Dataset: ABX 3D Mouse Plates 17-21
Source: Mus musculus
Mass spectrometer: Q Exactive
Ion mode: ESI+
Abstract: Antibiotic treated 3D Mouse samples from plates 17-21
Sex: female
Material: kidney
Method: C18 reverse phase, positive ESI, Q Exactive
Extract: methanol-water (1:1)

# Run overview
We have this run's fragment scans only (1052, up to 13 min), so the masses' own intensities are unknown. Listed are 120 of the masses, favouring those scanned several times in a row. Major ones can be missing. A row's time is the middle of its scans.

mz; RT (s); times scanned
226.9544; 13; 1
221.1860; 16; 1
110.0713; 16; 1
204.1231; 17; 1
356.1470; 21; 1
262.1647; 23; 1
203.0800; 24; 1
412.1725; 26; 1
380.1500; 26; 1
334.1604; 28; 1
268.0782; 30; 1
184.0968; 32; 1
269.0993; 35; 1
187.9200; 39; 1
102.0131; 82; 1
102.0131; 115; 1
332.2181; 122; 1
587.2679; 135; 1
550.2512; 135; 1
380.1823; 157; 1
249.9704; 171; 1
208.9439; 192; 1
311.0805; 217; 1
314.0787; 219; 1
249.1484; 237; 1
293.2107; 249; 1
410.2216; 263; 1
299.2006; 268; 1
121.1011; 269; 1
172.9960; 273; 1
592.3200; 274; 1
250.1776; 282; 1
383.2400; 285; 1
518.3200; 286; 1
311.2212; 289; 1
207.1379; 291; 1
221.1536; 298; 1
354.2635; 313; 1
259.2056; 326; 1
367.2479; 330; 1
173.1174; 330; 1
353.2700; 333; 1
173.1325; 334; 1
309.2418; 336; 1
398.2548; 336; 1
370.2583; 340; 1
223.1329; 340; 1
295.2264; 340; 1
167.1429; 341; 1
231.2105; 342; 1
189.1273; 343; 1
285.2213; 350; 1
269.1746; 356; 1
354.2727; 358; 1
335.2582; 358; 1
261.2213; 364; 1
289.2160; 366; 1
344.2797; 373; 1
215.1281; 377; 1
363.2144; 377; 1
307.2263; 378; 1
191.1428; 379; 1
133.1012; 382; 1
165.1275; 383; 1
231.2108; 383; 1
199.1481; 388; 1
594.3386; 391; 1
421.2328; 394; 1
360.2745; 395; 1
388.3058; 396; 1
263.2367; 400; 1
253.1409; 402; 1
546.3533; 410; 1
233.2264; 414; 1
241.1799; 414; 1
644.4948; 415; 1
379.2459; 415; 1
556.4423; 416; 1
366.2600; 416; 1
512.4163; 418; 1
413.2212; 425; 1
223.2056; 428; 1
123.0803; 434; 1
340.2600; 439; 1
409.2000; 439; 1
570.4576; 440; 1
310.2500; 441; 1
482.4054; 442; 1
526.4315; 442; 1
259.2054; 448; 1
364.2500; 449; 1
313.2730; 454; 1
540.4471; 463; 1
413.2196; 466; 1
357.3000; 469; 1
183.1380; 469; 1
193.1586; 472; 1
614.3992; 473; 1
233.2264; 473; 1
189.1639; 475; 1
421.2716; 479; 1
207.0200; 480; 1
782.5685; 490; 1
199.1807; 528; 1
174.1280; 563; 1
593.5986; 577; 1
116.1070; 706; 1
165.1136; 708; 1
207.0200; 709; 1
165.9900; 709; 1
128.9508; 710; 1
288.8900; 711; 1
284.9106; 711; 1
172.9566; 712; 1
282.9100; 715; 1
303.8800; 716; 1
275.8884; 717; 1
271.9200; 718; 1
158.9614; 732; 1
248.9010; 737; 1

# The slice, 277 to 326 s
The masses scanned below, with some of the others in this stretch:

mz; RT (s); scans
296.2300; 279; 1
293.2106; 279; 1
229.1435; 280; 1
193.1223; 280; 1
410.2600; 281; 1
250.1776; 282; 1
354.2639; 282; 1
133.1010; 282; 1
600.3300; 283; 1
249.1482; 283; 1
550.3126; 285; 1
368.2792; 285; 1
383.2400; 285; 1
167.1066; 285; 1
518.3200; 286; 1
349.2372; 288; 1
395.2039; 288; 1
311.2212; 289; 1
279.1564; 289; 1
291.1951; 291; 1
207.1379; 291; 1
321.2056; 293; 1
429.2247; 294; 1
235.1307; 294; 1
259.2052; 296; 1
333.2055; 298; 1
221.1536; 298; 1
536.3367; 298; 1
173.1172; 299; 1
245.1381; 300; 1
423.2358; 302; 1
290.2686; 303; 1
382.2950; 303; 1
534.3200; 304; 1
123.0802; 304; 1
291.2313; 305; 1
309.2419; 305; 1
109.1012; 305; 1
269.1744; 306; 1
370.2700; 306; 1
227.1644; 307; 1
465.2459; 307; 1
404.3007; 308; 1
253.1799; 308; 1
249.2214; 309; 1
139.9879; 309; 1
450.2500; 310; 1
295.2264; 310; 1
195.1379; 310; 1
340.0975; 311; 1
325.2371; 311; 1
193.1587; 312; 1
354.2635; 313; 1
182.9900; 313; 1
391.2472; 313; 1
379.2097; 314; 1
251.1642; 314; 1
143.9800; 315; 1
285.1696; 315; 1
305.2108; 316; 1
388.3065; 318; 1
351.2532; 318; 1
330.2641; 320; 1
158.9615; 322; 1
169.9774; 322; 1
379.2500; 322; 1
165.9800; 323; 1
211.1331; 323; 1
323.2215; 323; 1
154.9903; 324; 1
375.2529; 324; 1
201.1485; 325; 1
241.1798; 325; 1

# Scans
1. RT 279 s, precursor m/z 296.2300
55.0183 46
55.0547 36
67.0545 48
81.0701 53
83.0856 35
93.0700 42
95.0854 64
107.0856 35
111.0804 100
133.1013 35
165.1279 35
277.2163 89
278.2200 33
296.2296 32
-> Ion formula C18H31O3+; adduct and structure open. What was isolated is the M+1 isotope of that ion.

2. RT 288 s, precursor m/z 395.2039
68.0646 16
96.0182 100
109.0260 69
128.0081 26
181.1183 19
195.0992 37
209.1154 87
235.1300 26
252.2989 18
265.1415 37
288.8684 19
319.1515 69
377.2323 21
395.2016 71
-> Candidate ion formulas, none certain: C19H32NaO7+, score 0.27. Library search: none.

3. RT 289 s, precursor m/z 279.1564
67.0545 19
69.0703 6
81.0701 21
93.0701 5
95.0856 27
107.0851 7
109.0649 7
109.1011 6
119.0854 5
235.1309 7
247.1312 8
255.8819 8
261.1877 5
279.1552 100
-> Best ion formula, uncertain: C14H24NaO4+. A better scan would help confirm this.
Peaks: 67.0545: C5H7+; 69.0703: C5H9+; 81.0701: C6H9+; 93.0701: C7H9+; 95.0856: C7H11+; 107.0851: C8H11+; 109.0649: C7H9O+; 109.1011: C8H13+; 119.0854: C9H11+; 235.1309: C12H20NaO3+ (C2H4O lost); 247.1312: C13H20NaO3+ (CH4O lost); 279.1552: C14H24NaO4+ precursor

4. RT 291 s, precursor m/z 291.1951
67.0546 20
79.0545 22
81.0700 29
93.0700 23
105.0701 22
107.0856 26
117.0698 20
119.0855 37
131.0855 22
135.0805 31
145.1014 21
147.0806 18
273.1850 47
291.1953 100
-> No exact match. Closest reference: FA 18:2;O3 ([M+H-2H2O]+ 293.2111), shifted by -2.0157 (-H2). (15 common, 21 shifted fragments) Ion formula C18H27O3+. The formula is firmer than the structure.
Peaks: 67.0546: C5H7+; 79.0545: C6H7+; 81.0700: C6H9+; 93.0700: C7H9+; 105.0701: C8H9+; 107.0856: C8H11+; 117.0698: C9H9+; 119.0855: C9H11+; 131.0855: C10H11+; 135.0805: C9H11O+; 145.1014: C11H13+; 147.0806: C10H11O+; 273.1850: C18H25O2+ (H2O lost); 291.1953: C18H27O3+ precursor

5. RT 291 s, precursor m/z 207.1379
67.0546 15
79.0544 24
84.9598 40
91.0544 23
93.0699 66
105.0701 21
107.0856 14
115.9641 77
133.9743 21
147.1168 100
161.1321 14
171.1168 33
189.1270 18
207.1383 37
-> Ion formula C13H19O2+; adduct and structure open.
Peaks: 67.0546: C5H7+; 79.0544: C6H7+; 91.0544: C7H7+; 93.0699: C7H9+; 105.0701: C8H9+; 107.0856: C8H11+; 147.1168: C11H15+ (C2H4O2 lost); 161.1321: C12H17+ (CH2O2 lost); 171.1168: C13H15+ (2 H2O lost); 189.1270: C13H17O+ (H2O lost); 207.1383: C13H19O2+ precursor

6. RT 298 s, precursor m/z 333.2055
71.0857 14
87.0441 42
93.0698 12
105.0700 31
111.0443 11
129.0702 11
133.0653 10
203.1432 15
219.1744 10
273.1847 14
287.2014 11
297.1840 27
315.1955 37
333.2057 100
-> Ion formula C20H29O4+; adduct and structure open.
Peaks: 71.0857: C5H11+; 87.0441: C4H7O2+; 93.0698: C7H9+; 105.0700: C8H9+; 111.0443: C6H7O2+; 129.0702: C10H9+; 133.0653: C9H9O+; 203.1432: C14H19O+; 219.1744: C15H23O+; 273.1847: C18H25O2+ (C2H4O2 lost); 287.2014: C19H27O2+ (CH2O2 lost); 297.1840: C20H25O2+ (2 H2O lost); 315.1955: C20H27O3+ (H2O lost); 333.2057: C20H29O4+ precursor

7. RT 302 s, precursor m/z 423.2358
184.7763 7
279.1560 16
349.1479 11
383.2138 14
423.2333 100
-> Best ion formula, uncertain: C21H36NaO7+.

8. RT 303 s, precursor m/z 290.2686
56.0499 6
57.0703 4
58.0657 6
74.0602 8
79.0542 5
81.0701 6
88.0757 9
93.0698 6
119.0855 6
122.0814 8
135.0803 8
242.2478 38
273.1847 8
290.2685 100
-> Best ion formula, uncertain: C16H36NO3+.
Possible structures for C16H32O3 [M+NH4]+ (probability): hydroxyhexadecanoate, CCCCCCCCCCCCCCC(O)C(=O)O (7%); 16-hydroxypalmitic acid, O=C(O)CCCCCCCCCCCCCCCO (3%); not listed (90%)
Peaks: 56.0499: C3H6N+; 57.0703: C4H9+; 58.0657: C3H8N+; 74.0602: C3H8NO+; 79.0542: C6H7+; 81.0701: C6H9+; 88.0757: C4H10NO+; 93.0698: C7H9+; 119.0855: C9H11+; 122.0814: C4H12NO3+; 242.2478: C15H32NO+ (CH4O2 lost); 290.2685: C16H36NO3+ precursor

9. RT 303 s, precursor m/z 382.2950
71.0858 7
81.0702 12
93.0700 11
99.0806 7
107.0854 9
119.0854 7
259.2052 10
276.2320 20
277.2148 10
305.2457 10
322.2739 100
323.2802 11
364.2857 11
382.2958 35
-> Ion formula C22H40NO4+; adduct and structure open.
Peaks: 71.0858: C5H11+; 81.0702: C6H9+; 93.0700: C7H9+; 99.0806: C6H11O+; 107.0854: C8H11+; 119.0854: C9H11+; 276.2320: C18H30NO+; 322.2739: C20H36NO2+ (C2H4O2 lost); 364.2857: C22H38NO3+ (H2O lost); 382.2958: C22H40NO4+ precursor

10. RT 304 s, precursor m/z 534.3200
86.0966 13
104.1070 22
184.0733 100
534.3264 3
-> Tentatively the lipid PC 18:2 (C26H48NO8P, [M+H]+).
Peaks: 86.0966: C5H12N+; 104.1070: C5H14NO+; 184.0733: C5H15NO4P+

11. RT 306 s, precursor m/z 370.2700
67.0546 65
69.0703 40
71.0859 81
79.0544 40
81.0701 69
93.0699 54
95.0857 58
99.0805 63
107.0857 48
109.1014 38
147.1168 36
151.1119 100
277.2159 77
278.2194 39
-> Level 4: C19H35N3O4 | [M+H]+.
Peaks: 67.0546: C5H7+; 69.0703: C5H9+; 71.0859: C5H11+; 79.0544: C6H7+; 81.0701: C6H9+; 93.0699: C7H9+; 95.0857: C7H11+; 99.0805: C6H11O+; 107.0857: C8H11+; 109.1014: C8H13+; 147.1168: C11H15+; 151.1119: C10H15O+; 277.2159: C18H29O2+ (CH7N3O2 lost)

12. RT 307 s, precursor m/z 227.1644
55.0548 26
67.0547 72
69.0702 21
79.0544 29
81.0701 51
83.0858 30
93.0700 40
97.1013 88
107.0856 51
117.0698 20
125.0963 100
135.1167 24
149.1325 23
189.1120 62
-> Ion formula C13H23O3+; adduct and structure open.
Peaks: 55.0548: C4H7+; 67.0547: C5H7+; 69.0702: C5H9+; 79.0544: C6H7+; 81.0701: C6H9+; 83.0858: C6H11+; 93.0700: C7H9+; 97.1013: C7H13+; 107.0856: C8H11+; 117.0698: C9H9+; 125.0963: C8H13O+; 135.1167: C10H15+ (C3H8O3 lost); 149.1325: C11H17+ (C2H6O3 lost)

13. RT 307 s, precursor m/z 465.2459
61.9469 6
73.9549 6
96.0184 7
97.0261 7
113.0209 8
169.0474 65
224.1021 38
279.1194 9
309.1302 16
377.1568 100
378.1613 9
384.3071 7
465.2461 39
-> Likely formula C23H38O8 ([M+Na]+, ion C23H38NaO8+).
Peaks: 97.0261: C3H6NaO2+; 113.0209: C3H6NaO3+; 169.0474: C6H10NaO4+; 279.1194: C13H20NaO5+; 309.1302: C14H22NaO6+; 377.1568: C18H26NaO7+ (C5H12O lost); 465.2461: C23H38NaO8+ precursor

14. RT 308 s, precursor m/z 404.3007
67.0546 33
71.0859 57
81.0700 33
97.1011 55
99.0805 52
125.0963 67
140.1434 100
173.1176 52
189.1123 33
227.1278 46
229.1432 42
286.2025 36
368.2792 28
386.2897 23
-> Best ion formula, uncertain: C21H42NO6+.
Peaks: 67.0546: C5H7+; 71.0859: C5H11+; 81.0700: C6H9+; 97.1011: C7H13+; 99.0805: C6H11O+; 125.0963: C8H13O+; 140.1434: C9H18N+; 173.1176: C9H17O3+; 189.1123: C9H17O4+; 229.1432: C12H21O4+; 286.2025: C15H28NO4+; 368.2792: C21H38NO4+ (2 H2O lost); 386.2897: C21H40NO5+ (H2O lost)

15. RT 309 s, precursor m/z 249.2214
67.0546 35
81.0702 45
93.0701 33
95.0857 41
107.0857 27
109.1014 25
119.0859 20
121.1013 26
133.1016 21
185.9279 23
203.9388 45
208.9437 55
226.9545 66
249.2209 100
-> Ion formula C17H29O+; adduct and structure open.
Peaks: 67.0546: C5H7+; 81.0702: C6H9+; 93.0701: C7H9+; 95.0857: C7H11+; 107.0857: C8H11+; 109.1014: C8H13+; 119.0859: C9H11+; 121.1013: C9H13+; 133.1016: C10H13+; 249.2209: C17H29O+ precursor

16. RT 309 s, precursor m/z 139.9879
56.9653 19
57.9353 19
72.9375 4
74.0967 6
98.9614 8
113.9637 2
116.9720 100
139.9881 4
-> Reads as inorganic or metal-containing ion.

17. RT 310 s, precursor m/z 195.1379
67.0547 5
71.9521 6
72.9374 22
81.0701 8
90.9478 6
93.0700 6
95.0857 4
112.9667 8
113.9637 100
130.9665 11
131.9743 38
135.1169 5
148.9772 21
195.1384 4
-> Likely formula C12H18O2 ([M+H]+, ion C12H19O2+). Much of the strong signal is not assigned to this ion.

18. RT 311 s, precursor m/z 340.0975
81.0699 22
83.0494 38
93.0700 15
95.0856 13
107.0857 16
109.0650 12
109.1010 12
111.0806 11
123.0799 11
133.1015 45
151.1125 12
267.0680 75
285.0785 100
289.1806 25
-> Fragments with one fitting formula: 133.1015 C10H13+, 111.0806 C7H11O+, 109.1010 C8H13+, 109.0650 C7H9O+, 107.0857 C8H11+, 95.0856 C7H11+, 93.0700 C7H9+, 83.0494 C5H7O+, 81.0699 C6H9+. Candidate ion formulas, none certain: C22H14NO3+, score 0.47. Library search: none.

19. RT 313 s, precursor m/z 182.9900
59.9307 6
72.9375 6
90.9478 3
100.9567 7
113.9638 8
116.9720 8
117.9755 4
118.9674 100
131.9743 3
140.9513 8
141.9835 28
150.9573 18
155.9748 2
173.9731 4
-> Reads as inorganic or metal-containing ion.

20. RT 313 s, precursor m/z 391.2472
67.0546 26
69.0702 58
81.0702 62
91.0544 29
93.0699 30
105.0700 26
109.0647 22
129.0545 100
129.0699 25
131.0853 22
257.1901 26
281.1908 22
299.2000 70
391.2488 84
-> Ion formula C23H35O5+; adduct and structure open.
Possible structures (probability): CCCCCC(O)C=CC1=C(CC=CCCCC(=O)OC(CO)CO)C(=O)CC1 as [M+H-H2O]+ (8%); CCCCCC(O)C=CC1C2CC(OO2)C1CC=CCCCC(=O)OCC(O)CO as [M+H-2H2O]+ (6%); 2-glyceryl-prostaglandin E2, CCCCCC(O)C=CC1C(O)CC(=O)C1CC=CCCCC(=O)OC(CO)CO as [M+H-2H2O]+ (3%); not listed (83%)
Peaks: 67.0546: C5H7+; 69.0702: C5H9+; 81.0702: C6H9+; 91.0544: C7H7+; 93.0699: C7H9+; 105.0700: C8H9+; 109.0647: C7H9O+; 129.0545: C6H9O3+; 129.0699: C10H9+; 131.0853: C10H11+; 257.1901: C18H25O+; 281.1908: C20H25O+; 299.2000: C20H27O2+ (C3H8O3 lost); 391.2488: C23H35O5+ precursor

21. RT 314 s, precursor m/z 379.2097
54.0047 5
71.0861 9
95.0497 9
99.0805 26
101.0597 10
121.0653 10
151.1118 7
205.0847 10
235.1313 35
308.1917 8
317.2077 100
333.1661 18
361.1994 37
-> Best ion formula, uncertain: C19H32NaO6+. A better scan would help confirm this.
Peaks: 71.0861: C5H11+; 95.0497: C6H7O+; 99.0805: C6H11O+; 101.0597: C5H9O2+; 121.0653: C8H9O+; 151.1118: C10H15O+; 235.1313: C12H20NaO3+; 317.2077: C18H30NaO3+ (CH2O3 lost); 333.1661: C17H26NaO5+ (C2H6O lost); 361.1994: C19H30NaO5+ (H2O lost)

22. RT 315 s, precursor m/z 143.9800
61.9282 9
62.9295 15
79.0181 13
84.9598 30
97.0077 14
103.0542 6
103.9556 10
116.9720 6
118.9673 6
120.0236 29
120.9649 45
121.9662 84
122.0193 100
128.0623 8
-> Reads as inorganic or metal-containing ion.

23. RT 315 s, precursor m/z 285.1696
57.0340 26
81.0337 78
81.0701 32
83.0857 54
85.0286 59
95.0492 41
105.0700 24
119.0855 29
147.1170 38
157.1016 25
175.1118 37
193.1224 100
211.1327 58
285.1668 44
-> Likely formula C15H24O5 ([M+H]+, ion C15H25O5+). Likely class: Fatty Acyls.
Possible structures for C15H24O5 [M+H]+ (probability): O=C(CCCCCCCc1ccco1)OCC(O)CO (in silico) (11%); CCC=CCC1C(=O)CCC1CC(=O)OCC(O)CO (10%); not listed (79%)
Peaks: 57.0340: C3H5O+; 81.0337: C5H5O+; 81.0701: C6H9+; 83.0857: C6H11+; 85.0286: C4H5O2+; 95.0492: C6H7O+; 105.0700: C8H9+; 119.0855: C9H11+; 147.1170: C11H15+; 157.1016: C12H13+; 175.1118: C12H15O+; 193.1224: C12H17O2+ (C3H8O3 lost); 211.1327: C12H19O3+ (C3H6O2 lost); 285.1668: C15H25O5+ precursor

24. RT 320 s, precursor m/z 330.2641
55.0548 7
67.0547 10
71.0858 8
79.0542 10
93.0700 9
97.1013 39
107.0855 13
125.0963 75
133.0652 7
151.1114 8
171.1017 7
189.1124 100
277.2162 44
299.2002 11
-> Likely formula C18H32O4 ([M+NH4]+, ion C18H36NO4+). Likely class: Fatty Acyls.
Possible structures for C18H32O4 [M+NH4]+ (probability): 9-[(Z)-non-2-enoxy]-9-oxononanoic acid, CCCCCCC=CCOC(=O)CCCCCCCC(=O)O (49%); not listed (51%)
Peaks: 55.0548: C4H7+; 67.0547: C5H7+; 71.0858: C5H11+; 79.0542: C6H7+; 93.0700: C7H9+; 97.1013: C7H13+; 107.0855: C8H11+; 125.0963: C8H13O+; 133.0652: C9H9O+; 151.1114: C10H15O+; 171.1017: C9H15O3+; 189.1124: C9H17O4+; 277.2162: C18H29O2+ (2 H2O + NH3 lost)

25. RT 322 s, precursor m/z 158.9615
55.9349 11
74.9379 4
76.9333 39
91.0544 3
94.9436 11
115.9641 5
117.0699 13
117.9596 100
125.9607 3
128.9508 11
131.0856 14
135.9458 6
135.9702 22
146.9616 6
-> Reads as salt cluster ion.

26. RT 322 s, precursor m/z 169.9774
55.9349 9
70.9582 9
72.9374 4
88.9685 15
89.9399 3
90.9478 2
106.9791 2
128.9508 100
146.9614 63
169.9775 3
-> Reads as inorganic or metal-containing ion.

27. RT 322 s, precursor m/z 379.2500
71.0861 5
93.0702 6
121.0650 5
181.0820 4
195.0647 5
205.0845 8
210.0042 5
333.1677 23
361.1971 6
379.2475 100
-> Fragments with one fitting formula: 121.0650 C8H9O+, 93.0702 C7H9+, 71.0861 C5H11+. No confident formula. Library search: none.

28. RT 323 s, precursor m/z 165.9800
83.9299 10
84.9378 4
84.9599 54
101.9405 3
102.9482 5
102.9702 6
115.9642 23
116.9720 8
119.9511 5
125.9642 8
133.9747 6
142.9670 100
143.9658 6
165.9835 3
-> Reads as inorganic or metal-containing ion.

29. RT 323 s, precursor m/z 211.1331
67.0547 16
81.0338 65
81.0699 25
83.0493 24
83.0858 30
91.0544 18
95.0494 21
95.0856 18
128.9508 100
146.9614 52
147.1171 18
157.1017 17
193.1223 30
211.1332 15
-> Likely formula C12H18O3 ([M+H]+, ion C12H19O3+).
Possible structures for C12H18O3 [M+H]+ (probability): 2-furan-octanoic acid, O=C(O)CCCCCCCc1ccco1 (44%); not listed (56%)
Peaks: 67.0547: C5H7+; 81.0338: C5H5O+; 81.0699: C6H9+; 83.0493: C5H7O+; 83.0858: C6H11+; 91.0544: C7H7+; 95.0494: C6H7O+; 95.0856: C7H11+; 147.1171: C11H15+ (CH2O2 + H2O lost); 157.1017: C12H13+ (3 H2O lost); 193.1223: C12H17O2+ (H2O lost); 211.1332: C12H19O3+ precursor

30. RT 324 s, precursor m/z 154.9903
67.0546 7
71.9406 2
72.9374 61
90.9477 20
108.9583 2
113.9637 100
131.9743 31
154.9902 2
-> Reads as inorganic or metal-containing ion.

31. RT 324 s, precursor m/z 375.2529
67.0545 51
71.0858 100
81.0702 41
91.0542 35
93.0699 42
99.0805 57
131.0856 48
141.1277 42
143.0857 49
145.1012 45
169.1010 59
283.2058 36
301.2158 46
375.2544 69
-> Ion formula C23H35O4+; adduct and structure open. A better scan would help confirm this.
Peaks: 67.0545: C5H7+; 71.0858: C5H11+; 81.0702: C6H9+; 91.0542: C7H7+; 93.0699: C7H9+; 99.0805: C6H11O+; 131.0856: C10H11+; 141.1277: C9H17O+; 143.0857: C11H11+; 145.1012: C11H13+; 169.1010: C13H13+; 283.2058: C20H27O+ (C3H8O3 lost); 301.2158: C20H29O2+ (C3H6O2 lost); 375.2544: C23H35O4+ precursor

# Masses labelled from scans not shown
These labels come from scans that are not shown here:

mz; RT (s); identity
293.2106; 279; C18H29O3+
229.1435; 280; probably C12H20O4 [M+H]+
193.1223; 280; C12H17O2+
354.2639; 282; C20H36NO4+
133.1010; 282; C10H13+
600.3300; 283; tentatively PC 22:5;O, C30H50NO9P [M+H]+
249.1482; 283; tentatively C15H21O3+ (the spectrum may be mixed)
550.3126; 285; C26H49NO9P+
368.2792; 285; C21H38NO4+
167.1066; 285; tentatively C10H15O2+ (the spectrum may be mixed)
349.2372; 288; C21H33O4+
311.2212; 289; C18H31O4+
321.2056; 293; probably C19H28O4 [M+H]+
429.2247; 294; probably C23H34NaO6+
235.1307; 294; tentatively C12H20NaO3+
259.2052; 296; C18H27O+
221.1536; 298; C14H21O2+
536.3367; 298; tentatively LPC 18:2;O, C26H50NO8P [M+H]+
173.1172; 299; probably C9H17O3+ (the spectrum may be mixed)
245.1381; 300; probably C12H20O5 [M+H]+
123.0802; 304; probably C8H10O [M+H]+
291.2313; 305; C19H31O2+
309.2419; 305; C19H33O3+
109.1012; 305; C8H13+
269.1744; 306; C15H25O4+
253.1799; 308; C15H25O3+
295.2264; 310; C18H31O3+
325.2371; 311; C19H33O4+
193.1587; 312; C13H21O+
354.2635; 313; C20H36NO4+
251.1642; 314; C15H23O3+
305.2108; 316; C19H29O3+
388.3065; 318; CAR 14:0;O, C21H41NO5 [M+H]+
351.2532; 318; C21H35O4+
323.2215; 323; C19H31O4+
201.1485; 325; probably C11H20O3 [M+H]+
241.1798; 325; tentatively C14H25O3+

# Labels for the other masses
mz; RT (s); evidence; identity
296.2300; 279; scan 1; perhaps an isotope peak of C18H31O3+
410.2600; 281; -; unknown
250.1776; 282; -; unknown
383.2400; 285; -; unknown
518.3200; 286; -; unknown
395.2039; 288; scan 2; unknown
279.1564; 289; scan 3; tentatively C14H24NaO4+
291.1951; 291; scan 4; C18H27O3+
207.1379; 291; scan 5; C13H19O2+
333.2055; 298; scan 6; C20H29O4+
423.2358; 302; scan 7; tentatively C21H36NaO7+
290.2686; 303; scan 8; tentatively C16H36NO3+
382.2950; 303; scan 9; C22H40NO4+
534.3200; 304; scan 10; tentatively PC 18:2, C26H48NO8P [M+H]+
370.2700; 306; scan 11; probably C19H35N3O4 [M+H]+
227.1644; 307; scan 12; C13H23O3+
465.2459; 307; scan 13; probably C23H38O8 [M+Na]+
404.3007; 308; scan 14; tentatively C21H42NO6+
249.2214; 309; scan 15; C17H29O+
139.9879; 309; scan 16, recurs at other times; probably an inorganic or metal-containing ion (perhaps background, or a peak's tail)
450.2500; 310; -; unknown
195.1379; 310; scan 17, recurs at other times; probably C12H18O2 [M+H]+ (the spectrum may be mixed) (perhaps background, or a peak's tail)
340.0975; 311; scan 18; unknown
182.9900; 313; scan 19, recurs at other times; probably an inorganic or metal-containing ion (perhaps background, or a peak's tail)
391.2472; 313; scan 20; C23H35O5+
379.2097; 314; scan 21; tentatively C19H32NaO6+
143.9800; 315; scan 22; probably an inorganic or metal-containing ion
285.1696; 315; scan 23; probably C15H24O5 [M+H]+
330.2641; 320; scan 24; probably C18H32O4 [M+NH4]+
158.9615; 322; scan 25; probably a salt cluster ion
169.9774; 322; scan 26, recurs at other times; probably an inorganic or metal-containing ion (perhaps background, or a peak's tail)
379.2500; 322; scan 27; unknown
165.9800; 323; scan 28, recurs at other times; probably an inorganic or metal-containing ion (perhaps background, or a peak's tail)
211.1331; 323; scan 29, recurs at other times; probably C12H18O3 [M+H]+ (perhaps background, or a peak's tail)
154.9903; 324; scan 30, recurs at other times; probably an inorganic or metal-containing ion (perhaps background, or a peak's tail)
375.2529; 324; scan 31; probably C23H35O4+